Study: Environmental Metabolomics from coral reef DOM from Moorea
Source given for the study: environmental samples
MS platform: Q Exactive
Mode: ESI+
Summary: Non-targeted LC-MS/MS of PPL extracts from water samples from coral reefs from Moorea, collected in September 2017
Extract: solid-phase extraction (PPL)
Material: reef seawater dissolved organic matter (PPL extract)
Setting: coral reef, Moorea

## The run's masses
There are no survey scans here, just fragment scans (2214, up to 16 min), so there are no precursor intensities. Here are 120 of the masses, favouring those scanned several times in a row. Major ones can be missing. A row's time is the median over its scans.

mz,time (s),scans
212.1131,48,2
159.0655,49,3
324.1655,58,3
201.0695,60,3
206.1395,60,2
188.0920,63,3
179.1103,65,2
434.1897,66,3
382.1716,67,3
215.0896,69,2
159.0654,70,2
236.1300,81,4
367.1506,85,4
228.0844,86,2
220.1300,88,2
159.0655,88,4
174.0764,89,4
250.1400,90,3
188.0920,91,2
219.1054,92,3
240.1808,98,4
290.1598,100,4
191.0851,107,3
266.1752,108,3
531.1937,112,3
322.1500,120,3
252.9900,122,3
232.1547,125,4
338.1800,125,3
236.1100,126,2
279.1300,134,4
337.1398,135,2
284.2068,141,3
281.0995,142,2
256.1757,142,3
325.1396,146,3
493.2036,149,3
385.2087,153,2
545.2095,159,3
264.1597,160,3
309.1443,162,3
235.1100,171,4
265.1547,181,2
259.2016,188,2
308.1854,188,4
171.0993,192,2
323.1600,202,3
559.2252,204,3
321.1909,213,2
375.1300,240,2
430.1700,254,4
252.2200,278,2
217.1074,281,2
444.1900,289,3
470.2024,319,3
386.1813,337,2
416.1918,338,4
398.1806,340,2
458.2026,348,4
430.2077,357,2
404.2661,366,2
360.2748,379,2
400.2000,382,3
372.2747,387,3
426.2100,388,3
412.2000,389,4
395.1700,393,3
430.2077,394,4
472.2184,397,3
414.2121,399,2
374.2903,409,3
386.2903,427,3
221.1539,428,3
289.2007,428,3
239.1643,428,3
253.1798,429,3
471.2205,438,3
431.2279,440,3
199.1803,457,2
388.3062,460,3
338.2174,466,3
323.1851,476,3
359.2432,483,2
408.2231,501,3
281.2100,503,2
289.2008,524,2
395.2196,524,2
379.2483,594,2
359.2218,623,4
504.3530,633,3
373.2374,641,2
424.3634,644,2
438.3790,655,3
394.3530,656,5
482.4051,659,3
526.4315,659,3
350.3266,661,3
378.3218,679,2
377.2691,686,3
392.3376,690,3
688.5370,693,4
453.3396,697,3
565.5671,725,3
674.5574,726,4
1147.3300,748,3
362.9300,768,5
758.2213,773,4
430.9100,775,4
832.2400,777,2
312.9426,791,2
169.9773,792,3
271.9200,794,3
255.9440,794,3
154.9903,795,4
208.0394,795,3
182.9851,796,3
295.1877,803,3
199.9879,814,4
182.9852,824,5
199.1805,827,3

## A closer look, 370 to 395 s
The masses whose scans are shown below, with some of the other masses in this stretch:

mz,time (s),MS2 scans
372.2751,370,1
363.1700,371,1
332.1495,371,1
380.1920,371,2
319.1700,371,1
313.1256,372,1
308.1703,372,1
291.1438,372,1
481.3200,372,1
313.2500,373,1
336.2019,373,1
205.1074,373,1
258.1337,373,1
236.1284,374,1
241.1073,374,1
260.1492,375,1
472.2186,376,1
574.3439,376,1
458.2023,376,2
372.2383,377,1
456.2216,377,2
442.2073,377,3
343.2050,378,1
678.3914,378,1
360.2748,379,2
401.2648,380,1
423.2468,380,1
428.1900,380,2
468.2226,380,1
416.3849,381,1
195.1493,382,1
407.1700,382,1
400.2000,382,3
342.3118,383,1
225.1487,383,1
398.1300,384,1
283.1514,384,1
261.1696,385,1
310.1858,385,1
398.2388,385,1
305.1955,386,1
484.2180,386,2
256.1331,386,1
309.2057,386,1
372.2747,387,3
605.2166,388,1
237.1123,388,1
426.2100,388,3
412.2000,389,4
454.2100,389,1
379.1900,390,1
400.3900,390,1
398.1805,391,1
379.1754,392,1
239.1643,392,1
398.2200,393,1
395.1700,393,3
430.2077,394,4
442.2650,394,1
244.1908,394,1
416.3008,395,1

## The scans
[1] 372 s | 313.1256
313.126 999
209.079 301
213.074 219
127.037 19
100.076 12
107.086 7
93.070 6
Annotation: Tentatively COC(=O)CC(C)OC(=O)CC(C)OC(=O)CC(C)O (C13H22O7, [M+Na]+).
Structure candidates for C13H22O7 [M+Na]+, most likely first: 0.61 COC(=O)CC(C)OC(=O)CC(C)OC(=O)CC(C)O; 0.39 other
Peaks: 313.126 C13H22NaO7+ (precursor); 213.074 C8H14NaO5+; 209.079 C9H14NaO4+; 127.037 C4H8NaO3+

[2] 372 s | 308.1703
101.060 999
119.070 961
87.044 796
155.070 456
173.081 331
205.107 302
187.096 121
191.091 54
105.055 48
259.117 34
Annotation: Elutes with scan 1, and the two masses fit one molecule, C13H22O7, as [M+Na]+ there and [M+NH4]+ here. Tentatively COC(=O)CC(C)OC(=O)CC(C)OC(=O)CC(C)O (C13H22O7, [M+NH4]+).
Structure candidates for C13H22O7 [M+NH4]+, most likely first: 0.51 COC(=O)CC(C)OC(=O)CC(C)OC(=O)CC(C)O; 0.49 other
Peaks: 205.107 C9H17O5+; 191.091 C8H15O5+; 187.096 C9H15O4+; 173.081 C8H13O4+; 155.070 C8H11O3+; 119.070 C5H11O3+; 105.055 C4H9O3+; 101.060 C5H9O2+; 87.044 C4H7O2+

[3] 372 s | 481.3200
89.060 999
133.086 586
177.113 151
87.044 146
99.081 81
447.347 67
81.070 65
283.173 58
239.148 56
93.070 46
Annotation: Low-mass fragments fit 133.086 C6H13O3+, 99.081 C6H11O+, 89.060 C4H9O2+, 87.044 C4H7O2+, 81.070 C6H9+. No formula scored well. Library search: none.

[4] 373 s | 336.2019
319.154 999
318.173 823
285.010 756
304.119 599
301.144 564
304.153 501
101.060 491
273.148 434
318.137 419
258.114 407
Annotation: Best ion formula, uncertain: C15H30NO7+. This ion alone may not settle the call.
Peaks: 101.060 C5H9O2+

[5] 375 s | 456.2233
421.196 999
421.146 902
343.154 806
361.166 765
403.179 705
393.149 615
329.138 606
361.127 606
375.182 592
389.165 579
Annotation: Ion formula C22H34NO9+; adduct and structure open. A better scan would help confirm this.

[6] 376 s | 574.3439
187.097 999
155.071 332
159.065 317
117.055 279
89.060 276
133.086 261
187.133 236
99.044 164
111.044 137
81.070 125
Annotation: Best ion formula, uncertain: C25H52NO13+.
Peaks: 187.133 C10H19O3+; 187.097 C9H15O4+; 159.065 C7H11O4+; 155.071 C8H11O3+; 133.086 C6H13O3+; 117.055 C5H9O3+; 111.044 C6H7O2+; 99.044 C5H7O2+; 89.060 C4H9O2+; 81.070 C6H9+

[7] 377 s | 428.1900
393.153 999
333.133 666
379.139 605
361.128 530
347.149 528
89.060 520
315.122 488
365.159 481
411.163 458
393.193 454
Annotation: C20H30NO9+; most likely C20H26O9 as [M+NH4]+. No structure assigned.
Peaks: 379.139 C19H23O8+; 365.159 C19H25O7+ (CH5NO2 lost); 361.128 C19H21O7+; 347.149 C19H23O6+; 333.133 C18H21O6+; 315.122 C18H19O5+; 89.060 C4H9O2+

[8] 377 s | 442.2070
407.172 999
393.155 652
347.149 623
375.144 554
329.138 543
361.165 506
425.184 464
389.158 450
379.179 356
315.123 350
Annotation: C21H32NO9+; most likely C21H28O9 as [M+NH4]+. No structure assigned.
Peaks: 393.155 C20H25O8+; 375.144 C20H23O7+; 361.165 C20H25O6+; 347.149 C19H23O6+; 329.138 C19H21O5+; 315.123 C18H19O5+

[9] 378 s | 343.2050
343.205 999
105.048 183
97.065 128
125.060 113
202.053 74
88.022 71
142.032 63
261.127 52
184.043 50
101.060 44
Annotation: Best ion formula, uncertain: C17H31N2O3S+.
Peaks: 343.205 C17H31N2O3S+ (precursor); 261.127 C11H21N2O3S+ (C6H10 lost); 202.053 C8H12NO3S+; 184.043 C8H10NO2S+; 142.032 C6H8NOS+; 125.060 C7H9O2+; 105.048 C3H9N2S+; 101.060 C5H9O2+; 97.065 C6H9O+; 88.022 C3H6NS+

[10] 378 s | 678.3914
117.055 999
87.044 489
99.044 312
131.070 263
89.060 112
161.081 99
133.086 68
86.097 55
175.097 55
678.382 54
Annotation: Tentatively COC(=O)CCOCCOCCOCCOCCOCCOCCOCCOCCOCCOCCOCCOCC(=O)OC or a related isomer (C29H56O16, [M+NH4]+).
Structure candidates for C29H56O16 [M+NH4]+, most likely first: 0.37 COC(=O)CCOCCOCCOCCOCCOCCOCCOCCOCCOCCOCCOCCOCC(=O)OC; 0.25 COC(=O)CCOCCOCCOCCOCCOCCOCCOCCOCCOCCOCCOCCOCCC(=O)O; 0.07 CC(=O)OCCOCCOCCOCCOCCOCCOCCOCCOCCOCCOCCOCCOCCC(=O)O; 0.04 COC(=O)COCCOCCOCCOCCOCCOCCOCCOCCOCCOCCOCCOCCOC(C)=O; 0.27 other
Peaks: 175.097 C8H15O4+; 161.081 C7H13O4+; 133.086 C6H13O3+; 131.070 C6H11O3+; 117.055 C5H9O3+; 99.044 C5H7O2+; 89.060 C4H9O2+; 87.044 C4H7O2+

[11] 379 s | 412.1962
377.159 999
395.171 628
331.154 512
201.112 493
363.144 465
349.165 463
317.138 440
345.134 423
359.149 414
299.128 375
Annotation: C20H30NO8+; most likely C20H26O8 as [M+NH4]+. No structure assigned. A better scan would help confirm this.
Structure candidates for C20H26O8 [M+NH4]+, most likely first: 0.25 C=C1CC2OC(=O)C(C)C2C(CC(=O)O)(C(=O)OC)C1CCC(C)=CC(=O)O; 0.08 Penicichrysogene A, C=C1CC2OC(=O)C(C)C2C(CC(=O)O)(C(=O)O)C1CCC(C)=CC(=O)OC; 0.06 CC=C1C(=O)OC2(C)CC3OC(=O)C(COC)C34OC12CCC(C)(O)CC4=O; 0.04 C=C(C)C1CC(O)=C2C(=O)OC(C)(CC(=O)OC)CC3OC(=O)C(C2C1)C3O; 0.57 other
Peaks: 395.171 C20H27O8+ (NH3 lost); 377.159 C20H25O7+ (H2O + NH3 lost); 363.144 C19H23O7+; 359.149 C20H23O6+ (2 H2O + NH3 lost); 349.165 C19H25O6+ (CH5NO2 lost); 345.134 C19H21O6+; 331.154 C19H23O5+; 317.138 C18H21O5+; 299.128 C18H19O4+; 201.112 C10H17O4+

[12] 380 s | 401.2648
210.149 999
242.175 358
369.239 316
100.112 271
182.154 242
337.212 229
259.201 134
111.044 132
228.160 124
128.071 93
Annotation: C20H37N2O6+; most likely C20H36N2O6 as [M+H]+. No structure assigned.
Structure candidates for C20H36N2O6 [M+H]+, most likely first: 0.24 COC(=O)CCCCC(=O)NCCCCCCNC(=O)CCCCC(=O)OC; 0.03 O=C(O)CCCCCC(=O)NCCCCCCNC(=O)CCCCCC(=O)O; 0.73 other
Peaks: 369.239 C19H33N2O5+ (CH4O lost); 337.212 C18H29N2O4+; 259.201 C13H27N2O3+; 242.175 C13H24NO3+; 228.160 C12H22NO3+; 210.149 C12H20NO2+; 182.154 C11H20NO+; 128.071 C6H10NO2+; 111.044 C6H7O2+; 100.112 C6H14N+

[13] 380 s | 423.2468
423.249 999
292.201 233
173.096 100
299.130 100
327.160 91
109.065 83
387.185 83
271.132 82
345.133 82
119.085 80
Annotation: Comes out with scan 12, and together they fit one molecule, C20H36N2O6, as [M+H]+ there and [M+Na]+ here. So this ion is probably C20H36N2NaO6+.

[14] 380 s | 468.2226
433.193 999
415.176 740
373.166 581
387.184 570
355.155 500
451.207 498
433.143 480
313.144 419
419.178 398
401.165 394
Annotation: C23H34NO9+; most likely C23H30O9 as [M+NH4]+. No structure assigned.

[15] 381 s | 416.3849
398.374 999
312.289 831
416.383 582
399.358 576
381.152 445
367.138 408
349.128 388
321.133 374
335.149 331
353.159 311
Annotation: Best ion formula, uncertain: C23H50N3O3+. Some main peaks are unassigned, so the spectrum may be mixed.

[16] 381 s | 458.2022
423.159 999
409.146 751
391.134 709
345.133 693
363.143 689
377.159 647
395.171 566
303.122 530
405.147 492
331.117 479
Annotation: C21H32NO10+; most likely C21H28O10 as [M+NH4]+. No structure assigned.
Peaks: 395.171 C20H27O8+ (CH5NO2 lost); 377.159 C20H25O7+; 363.143 C19H23O7+; 345.133 C19H21O6+; 331.117 C18H19O6+

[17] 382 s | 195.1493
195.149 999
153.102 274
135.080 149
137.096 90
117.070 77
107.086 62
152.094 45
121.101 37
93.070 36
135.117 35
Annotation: Ion formula C11H19N2O+; adduct and structure open.
Peaks: 195.149 C11H19N2O+ (precursor); 153.102 C8H13N2O+ (C3H6 lost); 152.094 C8H12N2O+•; 137.096 C9H13O+ (C2H6N2 lost); 135.117 C10H15+ (CH4N2O lost); 135.080 C9H11O+ (C2H8N2 lost); 121.101 C9H13+ (C2H6N2O lost); 117.070 C9H9+; 107.086 C8H11+ (C3H8N2O lost); 93.070 C7H9+

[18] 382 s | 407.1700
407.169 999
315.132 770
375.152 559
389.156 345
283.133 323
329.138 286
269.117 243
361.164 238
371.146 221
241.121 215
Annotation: C21H27O8+; most likely C21H26O8 as [M+H]+. No structure assigned.
Peaks: 407.169 C21H27O8+ (precursor); 361.164 C20H25O6+ (CH2O2 lost); 329.138 C19H21O5+ (C2H6O3 lost); 283.133 C18H19O3+; 269.117 C17H17O3+

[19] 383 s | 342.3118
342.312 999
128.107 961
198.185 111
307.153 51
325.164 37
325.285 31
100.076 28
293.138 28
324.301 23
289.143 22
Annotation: Best ion formula, uncertain: C19H40N3O2+.
Peaks: 342.312 C19H40N3O2+ (precursor); 198.185 C12H24NO+; 128.107 C7H14NO+

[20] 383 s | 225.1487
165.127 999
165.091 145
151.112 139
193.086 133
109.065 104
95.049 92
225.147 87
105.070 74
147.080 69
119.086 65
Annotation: Ion formula C13H21O3+; adduct and structure open.
Peaks: 225.147 C13H21O3+ (precursor); 165.127 C11H17O+ (C2H4O2 lost); 165.091 C10H13O2+ (C3H8O lost); 151.112 C10H15O+ (C3H6O2 lost); 147.080 C10H11O+; 119.086 C9H11+; 109.065 C7H9O+; 105.070 C8H9+; 95.049 C6H7O+

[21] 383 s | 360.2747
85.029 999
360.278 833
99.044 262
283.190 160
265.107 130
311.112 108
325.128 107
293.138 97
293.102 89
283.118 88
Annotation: Low-mass fragments fit 99.044 C5H7O2+, 85.029 C4H5O2+. Tentative formulas, best first: C19H38NO5+, score 0.10. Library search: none.

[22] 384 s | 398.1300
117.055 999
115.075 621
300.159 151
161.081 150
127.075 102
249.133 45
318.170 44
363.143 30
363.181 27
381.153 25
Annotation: Low-mass fragments fit 161.081 C7H13O4+, 127.075 C7H11O2+, 117.055 C5H9O3+, 115.075 C6H11O2+. Tentative formulas, best first: C14H24NO12+, score 0.50; C15H28NO7S2+, score 0.15. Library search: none.

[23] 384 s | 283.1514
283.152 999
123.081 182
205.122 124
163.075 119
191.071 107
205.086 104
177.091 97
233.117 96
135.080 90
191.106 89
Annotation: C13H24NaO5+; most likely C13H24O5 as [M+Na]+. No structure assigned. This ion alone may not settle the call.
Peaks: 283.152 C13H24NaO5+ (precursor); 205.122 C13H17O2+; 191.106 C12H15O2+; 177.091 C11H13O2+; 163.075 C10H11O2+; 135.080 C9H11O+; 123.081 C8H11O+

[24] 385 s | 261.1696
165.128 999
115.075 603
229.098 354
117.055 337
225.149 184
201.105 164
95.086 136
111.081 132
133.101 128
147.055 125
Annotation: Comes out with scan 23, and the two masses fit one molecule, C13H24O5, as [M+Na]+ there and [M+H]+ here. The ion is then C13H25O5+.
Peaks: 225.149 C13H21O3+ (2 H2O lost); 165.128 C11H17O+; 133.101 C10H13+; 117.055 C5H9O3+; 115.075 C6H11O2+; 111.081 C7H11O+; 95.086 C7H11+

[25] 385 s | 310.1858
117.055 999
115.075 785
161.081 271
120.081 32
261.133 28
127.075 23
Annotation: C13H28NO7+; most likely C13H24O7 as [M+NH4]+. No structure assigned.
Peaks: 161.081 C7H13O4+; 117.055 C5H9O3+; 115.075 C6H11O2+

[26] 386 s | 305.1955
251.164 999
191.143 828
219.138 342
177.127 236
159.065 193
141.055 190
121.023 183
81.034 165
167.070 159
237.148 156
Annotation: C15H29O6+; most likely C15H28O6 as [M+H]+. No structure assigned.
Peaks: 251.164 C15H23O3+ (3 H2O lost); 237.148 C14H21O3+; 219.138 C14H19O2+; 191.143 C13H19O+; 177.127 C12H17O+; 167.070 C9H11O3+; 159.065 C7H11O4+; 141.055 C7H9O3+; 81.034 C5H5O+

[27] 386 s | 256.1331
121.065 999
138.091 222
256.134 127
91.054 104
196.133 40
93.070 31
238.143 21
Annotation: Tentatively N-[2-(4-hydroxyphenyl)ethyl]-2-phenylacetamide, O=C(Cc1ccccc1)NCCc1ccc(O)cc1 (C16H17NO2, [M+H]+).
Structure candidates for C16H17NO2 [M+H]+, most likely first: 0.67 N-[2-(4-hydroxyphenyl)ethyl]-2-phenylacetamide, O=C(Cc1ccccc1)NCCc1ccc(O)cc1; 0.33 other
Peaks: 256.134 C16H18NO2+ (precursor); 138.091 C8H12NO+; 121.065 C8H9O+; 91.054 C7H7+

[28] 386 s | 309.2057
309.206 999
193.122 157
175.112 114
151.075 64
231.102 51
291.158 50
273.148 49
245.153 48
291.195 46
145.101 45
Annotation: Ion formula C18H29O4+; adduct and structure open.
Peaks: 309.206 C18H29O4+ (precursor); 291.195 C18H27O3+ (H2O lost); 245.153 C16H21O2+; 193.122 C12H17O2+; 175.112 C12H15O+; 151.075 C9H11O2+; 145.101 C11H13+

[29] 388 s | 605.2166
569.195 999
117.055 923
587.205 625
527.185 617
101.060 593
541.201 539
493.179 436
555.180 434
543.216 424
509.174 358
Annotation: Mass differences fit 2 H2O to 569.195, CH2O2 + H2O to 541.201. Low-mass fragments fit 117.055 C5H9O3+, 101.060 C5H9O2+. Tentative formulas, best first: C23H38N2NaO15+, score 0.14. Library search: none.

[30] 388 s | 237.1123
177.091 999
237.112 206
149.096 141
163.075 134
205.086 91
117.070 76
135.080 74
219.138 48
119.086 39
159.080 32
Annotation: Ion formula C13H17O4+; adduct and structure open.
Peaks: 237.112 C13H17O4+ (precursor); 205.086 C12H13O3+ (CH4O lost); 177.091 C11H13O2+ (C2H4O2 lost); 163.075 C10H11O2+ (C3H6O2 lost); 149.096 C10H13O+ (C3H4O3 lost); 135.080 C9H11O+; 117.070 C9H9+

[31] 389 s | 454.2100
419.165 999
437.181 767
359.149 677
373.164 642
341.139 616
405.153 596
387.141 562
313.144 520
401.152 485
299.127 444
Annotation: No formula scored well. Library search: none.

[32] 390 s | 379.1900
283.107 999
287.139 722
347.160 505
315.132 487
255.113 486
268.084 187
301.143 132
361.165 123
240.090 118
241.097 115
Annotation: Mass differences fit C6H6 to 301.143. No formula scored well. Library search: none.

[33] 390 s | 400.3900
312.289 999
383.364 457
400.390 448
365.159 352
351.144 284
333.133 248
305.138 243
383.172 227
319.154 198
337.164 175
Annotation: C23H50N3O2+; most likely C23H49N3O2 as [M+H]+. No structure assigned. Some main peaks are unassigned, so the spectrum may be mixed.

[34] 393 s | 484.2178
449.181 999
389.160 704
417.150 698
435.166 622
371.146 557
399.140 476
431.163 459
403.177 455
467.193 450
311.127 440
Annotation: C23H34NO10+; most likely C23H30O10 as [M+NH4]+. No structure assigned.
Peaks: 449.181 C23H29O9+ (H2O + NH3 lost); 435.166 C22H27O9+; 389.160 C21H25O7+

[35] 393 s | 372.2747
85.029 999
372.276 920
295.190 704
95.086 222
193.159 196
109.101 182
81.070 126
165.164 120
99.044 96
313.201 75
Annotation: Level 3: CAR 13:1;O | C20H37NO5 | [M+H]+.
Peaks: 372.276 C20H38NO5+ (precursor); 313.201 C17H29O5+ (C3H9N lost); 295.190 C17H27O4+; 193.159 C13H21O+; 165.164 C12H21+; 109.101 C8H13+; 99.044 C5H7O2+; 95.086 C7H11+; 85.029 C4H5O2+; 81.070 C6H9+

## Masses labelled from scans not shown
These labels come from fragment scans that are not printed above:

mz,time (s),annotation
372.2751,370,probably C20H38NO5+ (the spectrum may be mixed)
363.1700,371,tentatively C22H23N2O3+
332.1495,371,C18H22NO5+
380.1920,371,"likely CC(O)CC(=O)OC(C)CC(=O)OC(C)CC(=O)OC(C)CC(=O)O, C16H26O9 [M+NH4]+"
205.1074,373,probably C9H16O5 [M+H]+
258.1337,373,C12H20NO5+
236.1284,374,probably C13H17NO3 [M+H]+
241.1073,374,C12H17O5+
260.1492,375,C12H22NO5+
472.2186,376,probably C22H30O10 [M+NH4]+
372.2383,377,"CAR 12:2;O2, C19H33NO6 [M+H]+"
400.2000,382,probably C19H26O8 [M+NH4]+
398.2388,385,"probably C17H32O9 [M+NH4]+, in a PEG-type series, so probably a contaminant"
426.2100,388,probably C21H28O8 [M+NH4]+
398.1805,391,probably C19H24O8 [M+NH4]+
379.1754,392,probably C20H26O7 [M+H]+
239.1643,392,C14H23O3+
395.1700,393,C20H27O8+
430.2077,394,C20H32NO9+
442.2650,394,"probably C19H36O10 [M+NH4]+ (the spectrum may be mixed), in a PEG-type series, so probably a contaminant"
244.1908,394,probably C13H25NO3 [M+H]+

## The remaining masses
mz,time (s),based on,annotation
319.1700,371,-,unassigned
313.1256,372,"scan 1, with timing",probably [M+Na]+ of the molecule that gives 308.1703 (tentatively COC(=O)CC(C)OC(=O)CC(C)OC(=O)CC(C)O)
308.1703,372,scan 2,"tentatively COC(=O)CC(C)OC(=O)CC(C)OC(=O)CC(C)O, C13H22O7 [M+NH4]+"
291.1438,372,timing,probably [M+H]+ of the molecule that gives 308.1703 (tentatively COC(=O)CC(C)OC(=O)CC(C)OC(=O)CC(C)O)
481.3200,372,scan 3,unassigned
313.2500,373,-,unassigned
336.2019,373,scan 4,tentatively C15H30NO7+
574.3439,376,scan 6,tentatively C25H52NO13+
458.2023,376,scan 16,probably C21H28O10 [M+NH4]+
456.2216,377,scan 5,probably C22H34NO9+
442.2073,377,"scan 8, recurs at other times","probably C21H28O9 [M+NH4]+ (perhaps background, or a peak's tail)"
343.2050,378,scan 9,tentatively C17H31N2O3S+
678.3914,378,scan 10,"tentatively COC(=O)CCOCCOCCOCCOCCOCCOCCOCCOCCOCCOCCOCCOCC(=O)OC or an isomer, C29H56O16 [M+NH4]+, usually a lab contaminant"
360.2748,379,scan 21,unassigned
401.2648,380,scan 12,probably C20H36N2O6 [M+H]+
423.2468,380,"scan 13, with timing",probably [M+Na]+ of the molecule that gives 401.2648 (C20H36N2O6)
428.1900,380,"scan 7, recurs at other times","probably C20H26O9 [M+NH4]+ (perhaps background, or a peak's tail)"
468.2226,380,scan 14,probably C23H30O9 [M+NH4]+
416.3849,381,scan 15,tentatively C23H50N3O3+ (the spectrum may be mixed)
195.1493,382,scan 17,C11H19N2O+
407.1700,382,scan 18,probably C21H26O8 [M+H]+
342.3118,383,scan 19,tentatively C19H40N3O2+
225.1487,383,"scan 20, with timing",probably [M+H-2H2O]+ of the molecule that gives 261.1696 (C13H24O5)
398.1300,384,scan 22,unassigned
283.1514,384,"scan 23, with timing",probably [M+Na]+ of the molecule that gives 261.1696 (C13H24O5)
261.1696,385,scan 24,probably C13H24O5 [M+H]+
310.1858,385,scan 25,probably C13H24O7 [M+NH4]+
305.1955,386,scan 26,probably C15H28O6 [M+H]+
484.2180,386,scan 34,probably C23H30O10 [M+NH4]+
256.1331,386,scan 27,"tentatively N-[2-(4-hydroxyphenyl)ethyl]-2-phenylacetamide, C16H17NO2 [M+H]+"
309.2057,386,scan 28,C18H29O4+
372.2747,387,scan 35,"CAR 13:1;O, C20H37NO5 [M+H]+"
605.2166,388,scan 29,unassigned
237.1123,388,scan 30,C13H17O4+
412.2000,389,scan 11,probably C20H26O8 [M+NH4]+
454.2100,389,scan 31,unassigned
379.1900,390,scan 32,unassigned
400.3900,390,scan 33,probably C23H49N3O2 [M+H]+ (the spectrum may be mixed)
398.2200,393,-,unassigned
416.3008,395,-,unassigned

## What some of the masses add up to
- At 372 s, 3 masses probably come from one molecule, tentatively COC(=O)CC(C)OC(=O)CC(C)OC(=O)CC(C)O (C13H22O7): 308.1703 [M+NH4]+, 291.1438 [M+H]+ and 313.1256 [M+Na]+.
- At 380 s, 2 masses probably come from one molecule, C20H36N2O6: 401.2648 [M+H]+ and 423.2468 [M+Na]+.
- At 385 s, 3 masses probably come from one molecule, C13H24O5: 261.1696 [M+H]+, 283.1514 [M+Na]+ and 225.1487 [M+H-2H2O]+.